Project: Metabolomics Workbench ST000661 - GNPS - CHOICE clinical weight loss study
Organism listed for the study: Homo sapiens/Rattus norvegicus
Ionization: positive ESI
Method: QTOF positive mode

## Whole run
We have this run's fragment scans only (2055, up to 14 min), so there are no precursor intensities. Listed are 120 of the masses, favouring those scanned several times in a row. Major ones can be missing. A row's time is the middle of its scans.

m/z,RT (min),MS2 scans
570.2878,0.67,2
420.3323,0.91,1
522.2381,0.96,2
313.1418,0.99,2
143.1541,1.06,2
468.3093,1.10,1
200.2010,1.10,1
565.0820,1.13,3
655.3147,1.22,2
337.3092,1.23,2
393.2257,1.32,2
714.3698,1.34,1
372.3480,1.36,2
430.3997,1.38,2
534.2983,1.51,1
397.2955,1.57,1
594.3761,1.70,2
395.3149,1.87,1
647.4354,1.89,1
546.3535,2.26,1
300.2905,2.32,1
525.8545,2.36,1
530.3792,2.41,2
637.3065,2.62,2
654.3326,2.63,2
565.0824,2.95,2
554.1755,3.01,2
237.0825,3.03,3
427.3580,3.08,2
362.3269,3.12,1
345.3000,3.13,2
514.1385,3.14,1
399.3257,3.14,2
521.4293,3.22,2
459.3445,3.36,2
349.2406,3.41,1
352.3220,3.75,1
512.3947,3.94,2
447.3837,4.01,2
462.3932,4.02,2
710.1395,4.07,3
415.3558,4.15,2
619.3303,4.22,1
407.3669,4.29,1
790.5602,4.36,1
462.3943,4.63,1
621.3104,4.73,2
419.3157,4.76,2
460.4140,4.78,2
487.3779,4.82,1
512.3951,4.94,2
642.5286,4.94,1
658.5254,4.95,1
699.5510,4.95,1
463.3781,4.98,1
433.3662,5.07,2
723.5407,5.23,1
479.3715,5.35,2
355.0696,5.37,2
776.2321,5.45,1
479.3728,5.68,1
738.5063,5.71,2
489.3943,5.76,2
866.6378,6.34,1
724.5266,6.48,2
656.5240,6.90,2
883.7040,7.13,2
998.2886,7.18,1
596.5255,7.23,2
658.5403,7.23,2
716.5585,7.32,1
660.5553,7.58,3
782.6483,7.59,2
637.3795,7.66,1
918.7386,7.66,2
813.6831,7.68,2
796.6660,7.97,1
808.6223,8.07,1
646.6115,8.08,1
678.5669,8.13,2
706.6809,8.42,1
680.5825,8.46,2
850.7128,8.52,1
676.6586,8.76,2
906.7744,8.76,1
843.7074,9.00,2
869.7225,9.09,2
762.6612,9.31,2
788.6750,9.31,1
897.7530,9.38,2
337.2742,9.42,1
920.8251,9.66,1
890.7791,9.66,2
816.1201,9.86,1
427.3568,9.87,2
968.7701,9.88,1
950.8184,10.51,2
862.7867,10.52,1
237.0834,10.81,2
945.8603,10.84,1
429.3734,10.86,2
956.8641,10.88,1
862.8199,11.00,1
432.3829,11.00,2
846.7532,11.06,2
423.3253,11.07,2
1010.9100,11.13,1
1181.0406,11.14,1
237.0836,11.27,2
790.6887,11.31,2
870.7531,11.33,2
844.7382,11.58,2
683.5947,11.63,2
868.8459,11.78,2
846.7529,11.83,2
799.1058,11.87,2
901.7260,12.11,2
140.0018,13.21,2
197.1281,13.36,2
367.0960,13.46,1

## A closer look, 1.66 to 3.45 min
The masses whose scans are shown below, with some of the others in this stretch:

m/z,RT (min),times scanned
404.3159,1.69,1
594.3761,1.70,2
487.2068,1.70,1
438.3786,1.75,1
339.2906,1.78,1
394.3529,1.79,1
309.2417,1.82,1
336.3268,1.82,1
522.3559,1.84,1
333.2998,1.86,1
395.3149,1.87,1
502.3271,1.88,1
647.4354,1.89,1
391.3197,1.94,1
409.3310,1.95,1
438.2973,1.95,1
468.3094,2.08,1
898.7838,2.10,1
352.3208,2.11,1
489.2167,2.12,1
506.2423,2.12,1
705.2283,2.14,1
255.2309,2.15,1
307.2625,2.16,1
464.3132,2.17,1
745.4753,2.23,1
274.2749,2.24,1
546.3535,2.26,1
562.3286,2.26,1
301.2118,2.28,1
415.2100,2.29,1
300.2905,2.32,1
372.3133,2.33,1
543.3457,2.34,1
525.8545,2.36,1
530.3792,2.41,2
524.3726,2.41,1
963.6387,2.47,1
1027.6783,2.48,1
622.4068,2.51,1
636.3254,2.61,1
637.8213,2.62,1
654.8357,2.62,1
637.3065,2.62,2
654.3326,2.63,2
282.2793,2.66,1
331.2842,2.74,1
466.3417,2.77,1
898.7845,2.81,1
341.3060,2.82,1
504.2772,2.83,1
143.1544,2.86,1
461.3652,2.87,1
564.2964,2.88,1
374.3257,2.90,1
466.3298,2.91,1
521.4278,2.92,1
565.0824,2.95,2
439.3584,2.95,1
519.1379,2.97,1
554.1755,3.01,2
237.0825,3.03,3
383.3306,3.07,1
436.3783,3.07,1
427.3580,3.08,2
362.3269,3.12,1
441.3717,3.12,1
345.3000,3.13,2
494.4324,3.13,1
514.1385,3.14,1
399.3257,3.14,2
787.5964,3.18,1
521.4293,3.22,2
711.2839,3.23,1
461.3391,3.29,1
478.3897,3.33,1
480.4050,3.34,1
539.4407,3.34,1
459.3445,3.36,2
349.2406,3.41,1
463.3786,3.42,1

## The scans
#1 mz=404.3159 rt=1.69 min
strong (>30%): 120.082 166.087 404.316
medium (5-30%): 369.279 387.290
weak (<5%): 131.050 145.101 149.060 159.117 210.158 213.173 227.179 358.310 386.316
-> The ion is C25H42NO3+. Class: Carboxylic acids and derivatives.
Annotated peaks:
  120.082 C8H10N+
  166.087 C9H12NO2+
  369.279 C25H37O2+
  387.290 C25H39O3+
  404.316 precursor

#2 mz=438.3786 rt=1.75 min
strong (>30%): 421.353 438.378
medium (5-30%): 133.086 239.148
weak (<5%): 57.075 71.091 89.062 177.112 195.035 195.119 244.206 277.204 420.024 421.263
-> C23H52NO6+; most likely C23H48O6 as [M+NH4]+. No structure assigned. Class: Organooxygen compounds.
Annotated peaks:
  239.148 C10H23O6+
  421.353 C23H49O6+
  438.378 precursor
Chance of each structure for C23H48O6 [M+NH4]+:
  2-[2-[2-[2-(2-tridecoxyethoxy)ethoxy]ethoxy]ethoxy]ethanol, CCCCCCCCCCCCCOCCOCCOCCOCCOCCO, p=0.13
  CC(C)CCCCCCCCCCOCCOCCOCCOCCOCCO, p=0.09
  CCCCCCCCCCC(C)COCCOCCOCCOCCOCCO (in silico), p=0.03
  other, p=0.75

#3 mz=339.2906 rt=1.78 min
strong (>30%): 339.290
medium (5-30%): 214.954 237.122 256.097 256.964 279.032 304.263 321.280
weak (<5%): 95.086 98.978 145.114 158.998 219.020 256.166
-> Ion formula probably C21H39O3+. May be an in-source fragment.

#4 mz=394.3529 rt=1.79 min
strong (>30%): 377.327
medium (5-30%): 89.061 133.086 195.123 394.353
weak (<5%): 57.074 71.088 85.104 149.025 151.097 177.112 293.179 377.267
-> C21H48NO5+; most likely C21H44O5 as [M+NH4]+. No structure assigned. Class: Organooxygen compounds.
Annotated peaks:
  195.123 C8H19O5+
  377.327 C21H45O5+
  394.353 precursor
Chance of each structure for C21H44O5 [M+NH4]+:
  2-[2-[2-(2-tridecoxyethoxy)ethoxy]ethoxy]ethanol, CCCCCCCCCCCCCOCCOCCOCCOCCO, p=0.26
  2-[2-[2-[2-(11-methyldodecoxy)ethoxy]ethoxy]ethoxy]ethanol, CC(C)CCCCCCCCCCOCCOCCOCCOCCO, p=0.03
  other, p=0.71

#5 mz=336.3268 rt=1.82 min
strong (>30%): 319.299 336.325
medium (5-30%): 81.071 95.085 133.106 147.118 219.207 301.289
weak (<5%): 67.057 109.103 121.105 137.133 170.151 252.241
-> The ion is C22H42NO+.
Annotated peaks:
  137.133 C10H17+
  147.118 C11H15+
  301.289 C22H37+
  319.299 C22H39O+
  336.325 precursor

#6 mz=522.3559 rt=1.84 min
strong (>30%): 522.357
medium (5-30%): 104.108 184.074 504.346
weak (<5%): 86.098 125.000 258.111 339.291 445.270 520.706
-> Level 3: LPC 18:1 | C26H52NO7P | [M+H]+.
Annotated peaks:
  104.108 C5H14NO+
  125.000 C2H6O4P+
  184.074 C5H15NO4P+
  504.346 C26H51NO6P+
  522.357 precursor

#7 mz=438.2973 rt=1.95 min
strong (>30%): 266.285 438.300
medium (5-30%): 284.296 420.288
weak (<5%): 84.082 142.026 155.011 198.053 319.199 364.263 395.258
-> LPE O-16:1, C21H44NO6P, [M+H]+ (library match). Compound class: ether lysophosphatidylethanolamine.
Annotated peaks:
  142.026 C2H9NO4P+
  155.011 C3H8O5P+
  198.053 C5H13NO5P+
  266.285 C18H36N+
  284.296 C18H38NO+
  420.288 C21H43NO5P+
  438.300 precursor

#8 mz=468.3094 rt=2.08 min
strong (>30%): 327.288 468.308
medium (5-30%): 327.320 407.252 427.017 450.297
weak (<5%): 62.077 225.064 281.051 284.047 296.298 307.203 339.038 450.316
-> lysophosphatidylethanolamine; LPE 17:0; C22H46NO7P; [M+H]+.
Annotated peaks:
  450.297 C22H45NO6P+
  468.308 precursor

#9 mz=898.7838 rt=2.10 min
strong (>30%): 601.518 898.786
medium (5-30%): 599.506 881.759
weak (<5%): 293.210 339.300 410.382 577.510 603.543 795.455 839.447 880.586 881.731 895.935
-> [M+NH4]+ of TG 54:5, C57H100O6 (rule-based lipid annotation).
Annotated peaks:
  599.506 C39H67O4+
  601.518 C39H69O4+
  881.759 C57H101O6+
  898.786 precursor

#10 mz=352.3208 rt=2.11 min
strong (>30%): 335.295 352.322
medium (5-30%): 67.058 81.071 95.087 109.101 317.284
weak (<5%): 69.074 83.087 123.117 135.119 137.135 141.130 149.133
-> The ion is C22H42NO2+.
Annotated peaks:
  81.071 C6H9+
  109.101 C8H13+
  123.117 C9H15+
  149.133 C11H17+
  317.284 C22H37O+
  335.295 C22H39O2+
  352.322 precursor

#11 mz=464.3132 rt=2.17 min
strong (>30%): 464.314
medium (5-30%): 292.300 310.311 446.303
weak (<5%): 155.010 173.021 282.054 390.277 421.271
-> [M+H]+ of LPE O-18:2, C23H46NO6P.
Annotated peaks:
  292.300 C20H38N+
  310.311 C20H40NO+
  390.277 C20H41NO4P+
  446.303 C23H45NO5P+
  464.314 precursor

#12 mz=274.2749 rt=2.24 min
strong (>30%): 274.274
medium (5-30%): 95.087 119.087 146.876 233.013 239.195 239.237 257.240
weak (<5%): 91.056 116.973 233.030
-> Ion formula probably C16H36NO2+. A better scan would help confirm this.

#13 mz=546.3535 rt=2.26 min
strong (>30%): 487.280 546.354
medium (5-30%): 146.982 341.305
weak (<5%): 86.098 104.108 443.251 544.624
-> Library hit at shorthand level: LPC 18:0 | C26H54NO7P | [M+Na]+. (lysophosphatidylcholine).
Annotated peaks:
  104.108 C5H14NO+
  146.982 C2H5NaO4P+
  341.305 C21H41O3+
  487.280 C23H45NaO7P+
  546.354 precursor

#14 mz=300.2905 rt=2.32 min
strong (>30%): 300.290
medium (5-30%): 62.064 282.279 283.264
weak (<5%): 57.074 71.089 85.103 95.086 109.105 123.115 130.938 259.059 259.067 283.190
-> C18H38NO2+; most likely C18H37NO2 as [M+H]+. No structure assigned. Class: Organonitrogen compounds.
Annotated peaks:
  95.086 C7H11+
  282.279 C18H36NO+
  283.264 C18H35O2+
  300.290 precursor

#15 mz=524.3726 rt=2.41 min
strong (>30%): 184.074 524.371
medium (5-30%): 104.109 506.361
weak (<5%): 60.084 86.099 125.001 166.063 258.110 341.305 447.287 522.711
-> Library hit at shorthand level: LPC 18:0 | C26H54NO7P | [M+H]+. Compound class: lysophosphatidylcholine.
Annotated peaks:
  125.001 C2H6O4P+
  166.063 C5H13NO3P+
  184.074 C5H15NO4P+
  258.110 C8H21NO6P+
  341.305 C21H41O3+
  447.287 C23H44O6P+
  506.361 C26H53NO6P+
  524.371 precursor

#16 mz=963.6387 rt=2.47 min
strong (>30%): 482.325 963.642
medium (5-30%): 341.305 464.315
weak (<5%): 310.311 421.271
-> The ion is C46H97N2O14P2+. Class: Glycerophospholipids.
Annotated peaks:
  341.305 C21H41O3+
  963.642 precursor

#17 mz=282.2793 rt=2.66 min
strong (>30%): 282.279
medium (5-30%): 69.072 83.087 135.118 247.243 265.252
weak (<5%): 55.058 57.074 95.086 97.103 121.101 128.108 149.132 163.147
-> C18H36NO+; most likely C18H35NO as [M+H]+. No structure assigned. Class: Fatty Acyls.
Annotated peaks:
  95.086 C7H11+
  121.101 C9H13+
  128.108 C7H14NO+
  135.118 C10H15+
  149.132 C11H17+
  247.243 C18H31+
  265.252 C18H33O+
  282.279 precursor

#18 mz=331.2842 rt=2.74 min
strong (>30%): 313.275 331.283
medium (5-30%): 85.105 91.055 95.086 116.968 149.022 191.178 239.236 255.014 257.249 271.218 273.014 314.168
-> C19H39O4+; most likely C19H38O4 as [M+H]+. No structure assigned.
Annotated peaks:
  91.055 C7H7+
  95.086 C7H11+
  257.249 C16H33O2+
  313.275 C19H37O3+
  331.283 precursor

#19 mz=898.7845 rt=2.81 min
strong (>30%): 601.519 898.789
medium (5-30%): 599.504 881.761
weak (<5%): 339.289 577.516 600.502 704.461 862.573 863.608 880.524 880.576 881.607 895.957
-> Level 3: TG 54:5 | C57H100O6 | [M+NH4]+.
Annotated peaks:
  599.504 C39H67O4+
  600.502 C38H66NO4+
  601.519 C39H69O4+
  881.761 C57H101O6+
  898.789 precursor

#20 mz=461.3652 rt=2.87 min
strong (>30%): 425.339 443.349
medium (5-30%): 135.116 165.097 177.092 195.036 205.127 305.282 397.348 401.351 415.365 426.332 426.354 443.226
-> No annotation.

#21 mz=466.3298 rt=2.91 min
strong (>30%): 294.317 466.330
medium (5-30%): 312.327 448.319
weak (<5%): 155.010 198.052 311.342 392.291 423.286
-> C23H49NO6P+; most likely C23H48NO6P as [M+H]+. No structure assigned. Class: Glycerophospholipids.
Annotated peaks:
  294.317 C20H40N+
  312.327 C20H42NO+
  392.291 C20H43NO4P+
  423.286 C21H44O6P+
  448.319 C23H47NO5P+
  466.330 precursor

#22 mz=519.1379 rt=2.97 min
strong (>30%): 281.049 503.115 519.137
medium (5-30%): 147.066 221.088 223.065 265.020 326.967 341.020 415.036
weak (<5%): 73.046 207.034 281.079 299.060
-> Reads as siloxane background ion.

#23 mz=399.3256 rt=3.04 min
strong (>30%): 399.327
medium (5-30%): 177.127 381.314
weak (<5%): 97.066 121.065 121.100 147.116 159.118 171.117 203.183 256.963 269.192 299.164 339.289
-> The ion is C27H43O2+. Class: Steroids and steroid derivatives.
Annotated peaks:
  121.065 C8H9O+
  159.118 C12H15+
  171.117 C13H15+
  177.127 C12H17O+
  269.192 C19H25O+
  381.314 C27H41O+
  399.327 precursor
Chance of each structure:
  Calcitriol, C=C1C(=CC=C2CCCC3(C)C2CCC3C(C)CCCC(C)(C)O)CC(O)CC1O as [M+H-H2O]+, p=0.27
  Secalciferol, C=C1CCC(O)CC1=CC=C1CCCC2(C)C1CCC2C(C)CCC(O)C(C)(C)O as [M+H-H2O]+, p=0.20
  Tacalcitol, C=C1C(=CC=C2CCCC3(C)C2CCC3C(C)CCC(O)C(C)C)CC(O)CC1O as [M+H-H2O]+, p=0.07
  C=C1C(=CC=C2C=CCC3(C)C2CCC3C(C)CCCC(C)(C)O)CCCC1O as [M+H]+, p=0.05
  C=C1CCC(O)CC1=CC=C1CCCC2(C)C1CCC2C(C)CCCC1(C)CO1 as [M+H]+, p=0.04
  other, p=0.37

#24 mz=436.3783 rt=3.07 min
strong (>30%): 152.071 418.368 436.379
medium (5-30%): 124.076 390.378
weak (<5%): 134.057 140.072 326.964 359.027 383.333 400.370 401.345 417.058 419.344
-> The ion is C27H50NO3+.
Annotated peaks:
  124.076 C7H10NO+
  152.071 C8H10NO2+
  418.368 C27H48NO2+
  436.379 precursor

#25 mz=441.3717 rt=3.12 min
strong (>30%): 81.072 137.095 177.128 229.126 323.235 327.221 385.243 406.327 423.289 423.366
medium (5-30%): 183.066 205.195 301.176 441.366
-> Ion formula probably C30H49O2+.

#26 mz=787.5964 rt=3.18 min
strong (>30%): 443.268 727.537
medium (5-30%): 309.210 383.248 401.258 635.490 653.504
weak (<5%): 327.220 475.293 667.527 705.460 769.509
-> A weak lead: PE 38:3, C43H80NO8P, [M+NH4]+.
Annotated peaks:
  443.268 C22H40N2O5P+
  727.537 C40H76N2O7P+

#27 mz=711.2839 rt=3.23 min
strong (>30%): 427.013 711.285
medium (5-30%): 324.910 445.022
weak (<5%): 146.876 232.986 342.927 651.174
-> Formula candidates: C27H52O19P+ 0.35.

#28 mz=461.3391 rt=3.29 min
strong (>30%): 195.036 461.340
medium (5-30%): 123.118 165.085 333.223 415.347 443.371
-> Ion formula probably C30H46NaO2+. This ion alone may not settle the call.

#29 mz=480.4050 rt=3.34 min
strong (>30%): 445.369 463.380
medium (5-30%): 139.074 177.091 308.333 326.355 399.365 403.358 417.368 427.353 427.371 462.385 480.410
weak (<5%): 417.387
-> The ion is C29H54NO4+.
Annotated peaks:
  177.091 C11H13O2+
  308.333 C21H42N+
  399.365 C28H47O+
  403.358 C27H47O2+
  445.369 C29H49O3+
  463.380 C29H51O4+
  480.410 precursor

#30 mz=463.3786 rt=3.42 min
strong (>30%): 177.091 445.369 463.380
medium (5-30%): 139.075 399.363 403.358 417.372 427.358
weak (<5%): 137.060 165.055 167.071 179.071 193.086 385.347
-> The ion is C29H51O4+.
Annotated peaks:
  137.060 C8H9O2+
  139.075 C8H11O2+
  167.071 C9H11O3+
  177.091 C11H13O2+
  179.071 C10H11O3+
  385.347 C27H45O+
  399.363 C28H47O+
  403.358 C27H47O2+
  417.372 C28H49O2+
  427.358 C29H47O2+
  445.369 C29H49O3+
  463.380 precursor

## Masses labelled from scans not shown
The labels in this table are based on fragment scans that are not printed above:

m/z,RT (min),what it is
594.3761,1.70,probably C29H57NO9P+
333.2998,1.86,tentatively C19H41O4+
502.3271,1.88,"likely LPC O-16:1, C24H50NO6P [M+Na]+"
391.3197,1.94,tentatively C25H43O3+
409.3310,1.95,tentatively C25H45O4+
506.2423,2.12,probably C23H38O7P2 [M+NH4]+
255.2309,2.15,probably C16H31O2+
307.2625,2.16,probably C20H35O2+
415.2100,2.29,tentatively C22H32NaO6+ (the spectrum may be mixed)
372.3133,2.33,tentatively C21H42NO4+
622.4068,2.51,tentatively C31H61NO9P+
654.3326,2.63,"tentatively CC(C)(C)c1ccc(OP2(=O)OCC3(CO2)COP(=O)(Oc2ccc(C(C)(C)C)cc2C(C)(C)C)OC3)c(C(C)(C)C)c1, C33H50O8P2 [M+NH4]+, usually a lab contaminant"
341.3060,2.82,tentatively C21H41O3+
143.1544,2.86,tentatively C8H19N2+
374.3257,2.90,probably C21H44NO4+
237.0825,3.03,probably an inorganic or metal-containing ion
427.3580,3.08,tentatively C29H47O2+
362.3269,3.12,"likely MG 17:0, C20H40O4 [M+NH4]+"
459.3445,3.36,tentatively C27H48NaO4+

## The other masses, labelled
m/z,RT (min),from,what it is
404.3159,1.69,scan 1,C25H42NO3+
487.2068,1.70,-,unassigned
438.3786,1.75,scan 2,probably C23H48O6 [M+NH4]+
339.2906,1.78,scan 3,tentatively C21H39O3+
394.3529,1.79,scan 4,probably C21H44O5 [M+NH4]+
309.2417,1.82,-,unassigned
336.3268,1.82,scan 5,C22H42NO+
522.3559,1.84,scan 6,"LPC 18:1, C26H52NO7P [M+H]+"
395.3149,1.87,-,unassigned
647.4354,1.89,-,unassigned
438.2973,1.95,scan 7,"putatively LPE O-16:1, C21H44NO6P [M+H]+"
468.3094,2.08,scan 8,"LPE 17:0, C22H46NO7P [M+H]+"
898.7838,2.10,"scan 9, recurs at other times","TG 54:5, C57H100O6 [M+NH4]+ (perhaps background, or a peak's tail)"
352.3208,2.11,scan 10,C22H42NO2+
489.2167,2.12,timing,probably [M+H]+ of the molecule that gives 506.2423 (C23H38O7P2)
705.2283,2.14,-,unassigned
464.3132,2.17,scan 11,"LPE O-18:2, C23H46NO6P [M+H]+"
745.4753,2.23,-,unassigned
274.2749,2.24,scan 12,tentatively C16H36NO2+
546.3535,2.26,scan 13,"putatively LPC 18:0, C26H54NO7P [M+Na]+"
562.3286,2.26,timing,probably [M+K]+ of the molecule that gives 546.3535 (putatively LPC 18:0)
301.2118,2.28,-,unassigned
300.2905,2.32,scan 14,probably C18H37NO2 [M+H]+
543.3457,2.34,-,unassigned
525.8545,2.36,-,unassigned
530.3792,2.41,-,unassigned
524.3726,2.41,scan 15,"putatively LPC 18:0, C26H54NO7P [M+H]+"
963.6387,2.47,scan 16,C46H97N2O14P2+
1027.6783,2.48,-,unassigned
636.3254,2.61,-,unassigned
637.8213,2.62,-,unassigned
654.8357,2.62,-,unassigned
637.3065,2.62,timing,"probably [M+H]+ of the molecule that gives 654.3326 (C33H50O8P2), usually a lab contaminant"
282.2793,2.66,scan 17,probably C18H35NO [M+H]+
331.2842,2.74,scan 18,probably C19H38O4 [M+H]+
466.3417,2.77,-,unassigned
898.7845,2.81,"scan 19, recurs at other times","TG 54:5, C57H100O6 [M+NH4]+ (perhaps background, or a peak's tail)"
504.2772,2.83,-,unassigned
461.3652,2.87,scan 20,unassigned
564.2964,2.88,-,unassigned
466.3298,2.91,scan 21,probably C23H48NO6P [M+H]+
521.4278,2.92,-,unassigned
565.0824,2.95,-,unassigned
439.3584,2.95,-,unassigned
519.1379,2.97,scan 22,probably a siloxane background ion
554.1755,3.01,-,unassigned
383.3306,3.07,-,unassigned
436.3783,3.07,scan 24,C27H50NO3+
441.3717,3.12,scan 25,tentatively C30H49O2+
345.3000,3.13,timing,probably [M+H]+ of the molecule that gives 362.3269 (likely MG 17:0)
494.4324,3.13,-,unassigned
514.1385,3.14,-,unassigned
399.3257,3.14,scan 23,C27H43O2+
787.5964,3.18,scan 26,"tentatively PE 38:3, C43H80NO8P [M+NH4]+"
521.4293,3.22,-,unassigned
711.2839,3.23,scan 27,unassigned
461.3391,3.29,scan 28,tentatively C30H46NaO2+
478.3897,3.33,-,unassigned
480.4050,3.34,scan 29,C29H54NO4+
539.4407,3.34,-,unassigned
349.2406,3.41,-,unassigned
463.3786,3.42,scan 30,C29H51O4+

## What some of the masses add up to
- At 2.12 min, 2 masses probably come from one molecule, C23H38O7P2: 506.2423 [M+NH4]+ and 489.2167 [M+H]+.
- At 2.26 min, 2 masses probably come from one molecule, putatively LPC 18:0 (C26H54NO7P): 546.3535 [M+Na]+ and 562.3286 [M+K]+.
- At 2.63 min, 2 masses probably come from one molecule, tentatively CC(C)(C)c1ccc(OP2(=O)OCC3(CO2)COP(=O)(Oc2ccc(C(C)(C)C)cc2C(C)(C)C)OC3)c(C(C)(C)C)c1 (C33H50O8P2), usually a lab contaminant: 654.3326 [M+NH4]+ and 637.3065 [M+H]+.
- At 3.12 min, 2 masses probably come from one molecule, likely MG 17:0 (C20H40O4): 362.3269 [M+NH4]+ and 345.3000 [M+H]+.